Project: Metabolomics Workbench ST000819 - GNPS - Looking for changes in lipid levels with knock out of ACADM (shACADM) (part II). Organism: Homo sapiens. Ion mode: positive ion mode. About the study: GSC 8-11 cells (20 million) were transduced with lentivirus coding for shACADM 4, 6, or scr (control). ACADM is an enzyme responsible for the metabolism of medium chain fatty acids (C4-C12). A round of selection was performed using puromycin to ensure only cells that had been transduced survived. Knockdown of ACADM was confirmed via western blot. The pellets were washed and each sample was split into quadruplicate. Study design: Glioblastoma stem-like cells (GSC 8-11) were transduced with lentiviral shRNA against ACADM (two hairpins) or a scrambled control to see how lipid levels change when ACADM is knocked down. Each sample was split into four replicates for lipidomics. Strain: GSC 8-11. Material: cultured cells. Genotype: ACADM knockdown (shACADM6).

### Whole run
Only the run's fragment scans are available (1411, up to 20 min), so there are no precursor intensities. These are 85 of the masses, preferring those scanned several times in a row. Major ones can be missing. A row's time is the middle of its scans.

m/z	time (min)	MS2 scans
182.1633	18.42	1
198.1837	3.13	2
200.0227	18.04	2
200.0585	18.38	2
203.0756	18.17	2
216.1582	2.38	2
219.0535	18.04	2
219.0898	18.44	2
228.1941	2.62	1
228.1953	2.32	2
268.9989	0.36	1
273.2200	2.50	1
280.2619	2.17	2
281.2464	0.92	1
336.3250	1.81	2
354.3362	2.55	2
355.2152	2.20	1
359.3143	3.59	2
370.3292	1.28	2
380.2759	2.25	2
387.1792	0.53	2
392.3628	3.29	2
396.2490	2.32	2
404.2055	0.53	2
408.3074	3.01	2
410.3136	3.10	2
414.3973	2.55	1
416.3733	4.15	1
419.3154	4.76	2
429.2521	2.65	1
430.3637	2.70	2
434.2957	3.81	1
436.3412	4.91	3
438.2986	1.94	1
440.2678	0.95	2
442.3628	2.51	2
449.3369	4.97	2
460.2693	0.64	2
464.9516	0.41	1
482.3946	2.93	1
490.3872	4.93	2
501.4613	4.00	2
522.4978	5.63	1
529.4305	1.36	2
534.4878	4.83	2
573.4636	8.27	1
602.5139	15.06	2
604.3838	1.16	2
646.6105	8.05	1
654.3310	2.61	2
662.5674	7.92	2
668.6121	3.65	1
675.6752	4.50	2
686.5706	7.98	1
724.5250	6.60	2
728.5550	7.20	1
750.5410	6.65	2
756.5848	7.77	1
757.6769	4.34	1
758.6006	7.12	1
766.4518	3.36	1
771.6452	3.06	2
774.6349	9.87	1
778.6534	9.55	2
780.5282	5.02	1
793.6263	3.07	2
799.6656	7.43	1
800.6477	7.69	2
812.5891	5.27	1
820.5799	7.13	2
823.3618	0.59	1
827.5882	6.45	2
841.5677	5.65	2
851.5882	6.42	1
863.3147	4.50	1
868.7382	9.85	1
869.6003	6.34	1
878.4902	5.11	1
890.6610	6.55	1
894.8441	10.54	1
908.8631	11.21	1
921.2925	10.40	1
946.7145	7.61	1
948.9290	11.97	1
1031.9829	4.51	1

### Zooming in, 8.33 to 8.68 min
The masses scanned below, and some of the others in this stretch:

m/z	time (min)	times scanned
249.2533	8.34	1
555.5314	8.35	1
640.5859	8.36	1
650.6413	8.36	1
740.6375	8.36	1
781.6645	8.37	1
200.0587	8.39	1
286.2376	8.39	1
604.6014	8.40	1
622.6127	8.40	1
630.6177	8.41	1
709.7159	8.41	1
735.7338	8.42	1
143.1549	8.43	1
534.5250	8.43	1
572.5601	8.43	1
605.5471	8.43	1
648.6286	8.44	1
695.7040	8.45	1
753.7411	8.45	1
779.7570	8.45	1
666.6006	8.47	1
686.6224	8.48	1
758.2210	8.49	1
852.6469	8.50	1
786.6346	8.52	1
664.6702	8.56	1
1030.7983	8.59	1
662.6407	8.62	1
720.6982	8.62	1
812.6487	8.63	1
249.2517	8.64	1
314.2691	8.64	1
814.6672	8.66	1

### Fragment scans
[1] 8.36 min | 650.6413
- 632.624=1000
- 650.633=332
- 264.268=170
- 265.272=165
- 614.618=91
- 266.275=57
Ion formula probably C42H84NO3+. This spectrum alone may not be enough to confirm it.

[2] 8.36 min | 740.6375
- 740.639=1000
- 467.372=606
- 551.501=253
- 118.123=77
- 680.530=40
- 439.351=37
Ion formula probably C44H86NO7+.
Annotated peaks: 467.372: C28H51O5+ | 551.501: C35H67O4+ | 740.639: precursor

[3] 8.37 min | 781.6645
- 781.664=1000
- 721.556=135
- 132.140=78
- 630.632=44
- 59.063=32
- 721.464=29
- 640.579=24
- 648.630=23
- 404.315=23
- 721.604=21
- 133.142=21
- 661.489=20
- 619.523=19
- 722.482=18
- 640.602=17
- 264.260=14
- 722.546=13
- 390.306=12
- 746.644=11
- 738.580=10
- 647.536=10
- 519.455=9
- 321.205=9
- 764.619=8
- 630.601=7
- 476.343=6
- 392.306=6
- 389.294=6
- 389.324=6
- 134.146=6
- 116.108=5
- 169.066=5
Ion formula probably C46H89N2O7+. This ion alone may not settle the call.

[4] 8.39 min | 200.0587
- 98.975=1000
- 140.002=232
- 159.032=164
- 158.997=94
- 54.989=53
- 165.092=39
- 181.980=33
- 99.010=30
Probably not a sample metabolite as such: calcium adduct ion, CaC7H14NO3+. (p = 0.58)

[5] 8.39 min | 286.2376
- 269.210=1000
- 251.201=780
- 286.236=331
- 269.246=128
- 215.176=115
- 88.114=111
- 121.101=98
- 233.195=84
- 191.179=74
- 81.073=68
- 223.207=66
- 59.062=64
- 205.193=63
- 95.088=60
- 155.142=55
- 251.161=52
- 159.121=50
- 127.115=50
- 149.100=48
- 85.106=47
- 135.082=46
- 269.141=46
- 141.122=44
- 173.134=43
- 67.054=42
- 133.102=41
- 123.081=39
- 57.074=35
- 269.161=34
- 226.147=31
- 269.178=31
Ion formula probably C16H32NO3+. This ion alone may not settle the call. (p = 0.56).
Annotated peaks: 67.054: C5H7+ | 121.101: C9H13+ | 155.142: C10H19O+ | 191.179: C14H23+ | 251.201: C16H27O2+ | 269.210: C16H29O3+ | 286.236: precursor

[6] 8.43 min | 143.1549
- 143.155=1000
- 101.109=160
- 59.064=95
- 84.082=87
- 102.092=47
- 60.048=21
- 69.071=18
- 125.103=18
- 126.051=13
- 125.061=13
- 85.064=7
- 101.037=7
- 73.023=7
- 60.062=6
Mass differences fit C3H6 to 101.109, C3H9N to 84.082. By mass alone: 69.071 C5H9+.

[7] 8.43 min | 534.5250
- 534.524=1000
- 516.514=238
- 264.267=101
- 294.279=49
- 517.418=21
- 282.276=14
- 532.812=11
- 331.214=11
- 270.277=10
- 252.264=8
[M+H-H2O]+ of Cer 18:1;O2/17:0, C35H69NO3 (rule-based lipid annotation). Double-bond positions are not determined.
Annotated peaks: 264.267: C18H34N+ | 270.277: C17H36NO+ | 294.279: C19H36NO+ | 516.514: C35H66NO+ | 534.524: precursor

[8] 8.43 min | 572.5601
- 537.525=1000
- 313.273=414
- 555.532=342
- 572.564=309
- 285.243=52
Ion formula probably C35H74NO4+.
Annotated peaks: 285.243: C17H33O3+ | 313.273: C19H37O3+ | 537.525: C35H69O3+ | 555.532: C35H71O4+ | 572.564: precursor

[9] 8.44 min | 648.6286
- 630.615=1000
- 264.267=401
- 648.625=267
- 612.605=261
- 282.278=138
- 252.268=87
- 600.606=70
Lipid: Cer 18:1;O2/24:1 (C42H81NO3, [M+H]+).
Annotated peaks: 252.268: C17H34N+ | 264.267: C18H34N+ | 282.278: C18H36NO+ | 600.606: C41H78NO+ | 612.605: C42H78NO+ | 630.615: C42H80NO2+ | 648.625: precursor

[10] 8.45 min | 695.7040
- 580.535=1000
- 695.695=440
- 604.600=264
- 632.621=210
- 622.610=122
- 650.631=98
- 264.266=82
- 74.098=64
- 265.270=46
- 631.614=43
Likely inorganic or metal-containing ion. (p = 0.80)

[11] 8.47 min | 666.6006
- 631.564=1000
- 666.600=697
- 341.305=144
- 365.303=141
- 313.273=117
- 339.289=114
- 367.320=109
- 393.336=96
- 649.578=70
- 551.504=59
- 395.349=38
C41H80NO5+; most likely C41H76O5 as [M+NH4]+. No structure assigned. (p = 0.99). Class: Glycerolipids.
Annotated peaks: 313.273: C19H37O3+ | 339.289: C21H39O3+ | 341.305: C21H41O3+ | 365.303: C23H41O3+ | 367.320: C23H43O3+ | 393.336: C25H45O3+ | 551.504: C35H67O4+ | 631.564: C41H75O4+ | 649.578: C41H77O5+ | 666.600: precursor

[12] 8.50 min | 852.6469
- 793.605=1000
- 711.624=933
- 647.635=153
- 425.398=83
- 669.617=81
[M+H]+ of PE 44:4, C49H90NO8P (rule-based lipid annotation).
Annotated peaks: 425.398: C27H53O3+ | 647.635: C43H83O3+ | 669.617: C45H81O3+ | 711.624: C47H83O4+ | 793.605: C47H86O7P+

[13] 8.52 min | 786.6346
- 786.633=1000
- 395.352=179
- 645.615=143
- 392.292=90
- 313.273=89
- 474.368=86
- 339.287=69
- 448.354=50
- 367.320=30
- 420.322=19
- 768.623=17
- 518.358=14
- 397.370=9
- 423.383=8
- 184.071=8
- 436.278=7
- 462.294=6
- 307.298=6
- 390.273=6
C45H89NO7P+; most likely C45H88NO7P as [M+H]+. No structure assigned. (p = 0.99). Class: Glycerophospholipids.
Annotated peaks: 313.273: C19H37O3+ | 339.287: C21H39O3+ | 367.320: C23H43O3+ | 395.352: C25H47O3+ | 420.322: C22H47NO4P+ | 423.383: C27H51O3+ | 436.278: C21H43NO6P+ | 448.354: C24H51NO4P+ | 474.368: C26H53NO4P+ | 518.358: C27H53NO6P+ | 645.615: C43H81O3+ | 768.623: C45H87NO6P+ | 786.633: precursor

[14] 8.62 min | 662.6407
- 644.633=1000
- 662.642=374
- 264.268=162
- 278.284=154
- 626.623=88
A weak lead: Cer 43:2;O2, C43H83NO3, [M+H]+. (p = 0.59).
Annotated peaks: 264.268: C18H34N+ | 278.284: C19H36N+ | 626.623: C43H80NO+ | 644.633: C43H82NO2+ | 662.642: precursor

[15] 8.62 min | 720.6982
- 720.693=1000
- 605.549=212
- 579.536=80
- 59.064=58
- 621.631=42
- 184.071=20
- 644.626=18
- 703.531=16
Formula candidates: C50H90NO+ 0.40.

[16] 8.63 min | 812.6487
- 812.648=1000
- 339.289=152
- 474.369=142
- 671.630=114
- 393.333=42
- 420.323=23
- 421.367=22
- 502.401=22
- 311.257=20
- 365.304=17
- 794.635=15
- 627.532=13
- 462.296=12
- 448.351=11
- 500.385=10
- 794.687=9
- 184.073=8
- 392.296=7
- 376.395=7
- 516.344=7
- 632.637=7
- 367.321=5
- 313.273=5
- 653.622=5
The ion is C47H91NO7P+. (p = 0.98). Class: Glycerophospholipids.
Annotated peaks: 184.073: C5H15NO4P+ | 311.257: C19H35O3+ | 339.289: C21H39O3+ | 365.304: C23H41O3+ | 376.395: C26H50N+ | 392.296: C27H38NO+ | 393.333: C25H45O3+ | 421.367: C27H49O3+ | 448.351: C24H51NO4P+ | 462.296: C23H45NO6P+ | 474.369: C26H53NO4P+ | 500.385: C28H55NO4P+ | 502.401: C28H57NO4P+ | 516.344: C27H51NO6P+ | 671.630: C45H83O3+ | 812.648: precursor

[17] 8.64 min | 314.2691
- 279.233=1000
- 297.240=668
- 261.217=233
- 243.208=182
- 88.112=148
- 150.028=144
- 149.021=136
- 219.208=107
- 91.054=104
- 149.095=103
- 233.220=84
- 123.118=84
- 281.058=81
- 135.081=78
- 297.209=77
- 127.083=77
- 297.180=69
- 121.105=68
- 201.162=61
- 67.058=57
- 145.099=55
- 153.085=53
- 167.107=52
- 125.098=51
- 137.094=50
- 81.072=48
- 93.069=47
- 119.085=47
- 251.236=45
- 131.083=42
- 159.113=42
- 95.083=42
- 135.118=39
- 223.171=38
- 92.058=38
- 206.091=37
Mass differences fit H2O + NH3 to 279.233. Formula candidates: C18H36NO3+ 0.85. The first would be C18H35NO3 as [M+H]+. Assuming C18H36NO3+: fragment formulas: 297.240 C18H33O3+, 279.233 C18H31O2+, 251.236 C17H31O+, 201.162 C15H21+, 167.107 C10H15O2+, 149.095 C10H13O+, 135.081 C9H11O+, 119.085 C9H11+, 93.069 C7H9+, 91.054 C7H7+, 88.112 C5H14N+.

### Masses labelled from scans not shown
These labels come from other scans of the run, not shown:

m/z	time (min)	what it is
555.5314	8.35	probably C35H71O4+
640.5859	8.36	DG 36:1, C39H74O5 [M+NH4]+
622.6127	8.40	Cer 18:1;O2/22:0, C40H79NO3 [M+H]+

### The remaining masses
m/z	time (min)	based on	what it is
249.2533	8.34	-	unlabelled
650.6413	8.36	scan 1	tentatively C42H84NO3+
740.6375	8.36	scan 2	tentatively C44H86NO7+
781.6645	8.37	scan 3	tentatively C46H89N2O7+
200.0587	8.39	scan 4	probably a calcium adduct ion
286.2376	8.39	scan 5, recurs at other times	tentatively C16H32NO3+ (perhaps background, or a peak's tail)
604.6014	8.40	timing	probably [M+H-H2O]+ of the molecule that gives 622.6127 (Cer 18:1;O2/22:0)
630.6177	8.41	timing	probably [M+H-H2O]+ of the molecule that gives 648.6286 (Cer 18:1;O2/24:1)
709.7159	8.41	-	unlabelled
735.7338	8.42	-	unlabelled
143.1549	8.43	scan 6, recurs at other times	unlabelled (perhaps background, or a peak's tail)
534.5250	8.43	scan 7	Cer 18:1;O2/17:0, C35H69NO3 [M+H-H2O]+
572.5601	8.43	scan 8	tentatively C35H74NO4+
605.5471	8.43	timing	probably [M+H-H2O]+ of the molecule that gives 640.5859 (DG 36:1)
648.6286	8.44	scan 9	Cer 18:1;O2/24:1, C42H81NO3 [M+H]+
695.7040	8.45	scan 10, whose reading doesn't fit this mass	unlabelled
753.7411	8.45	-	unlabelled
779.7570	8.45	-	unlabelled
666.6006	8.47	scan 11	probably C41H76O5 [M+NH4]+
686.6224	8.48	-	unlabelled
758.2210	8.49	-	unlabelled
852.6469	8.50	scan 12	PE 44:4, C49H90NO8P [M+H]+
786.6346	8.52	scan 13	probably C45H88NO7P [M+H]+
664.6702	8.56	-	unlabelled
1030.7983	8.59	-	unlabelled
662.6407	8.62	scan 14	tentatively Cer 43:2;O2, C43H83NO3 [M+H]+
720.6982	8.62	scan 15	unlabelled
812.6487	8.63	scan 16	C47H91NO7P+
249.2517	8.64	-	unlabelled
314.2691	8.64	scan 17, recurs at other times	unlabelled (perhaps background, or a peak's tail)
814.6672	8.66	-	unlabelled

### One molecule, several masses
- At 8.36 min, 2 masses probably come from one molecule, DG 36:1 (C39H74O5): 640.5859 [M+NH4]+ and 605.5471 [M+H-H2O]+.
- At 8.40 min, 2 masses probably come from one molecule, Cer 18:1;O2/22:0 (C40H79NO3): 622.6127 [M+H]+ and 604.6014 [M+H-H2O]+.
- At 8.44 min, 2 masses probably come from one molecule, Cer 18:1;O2/24:1 (C42H81NO3): 648.6286 [M+H]+ and 630.6177 [M+H-H2O]+.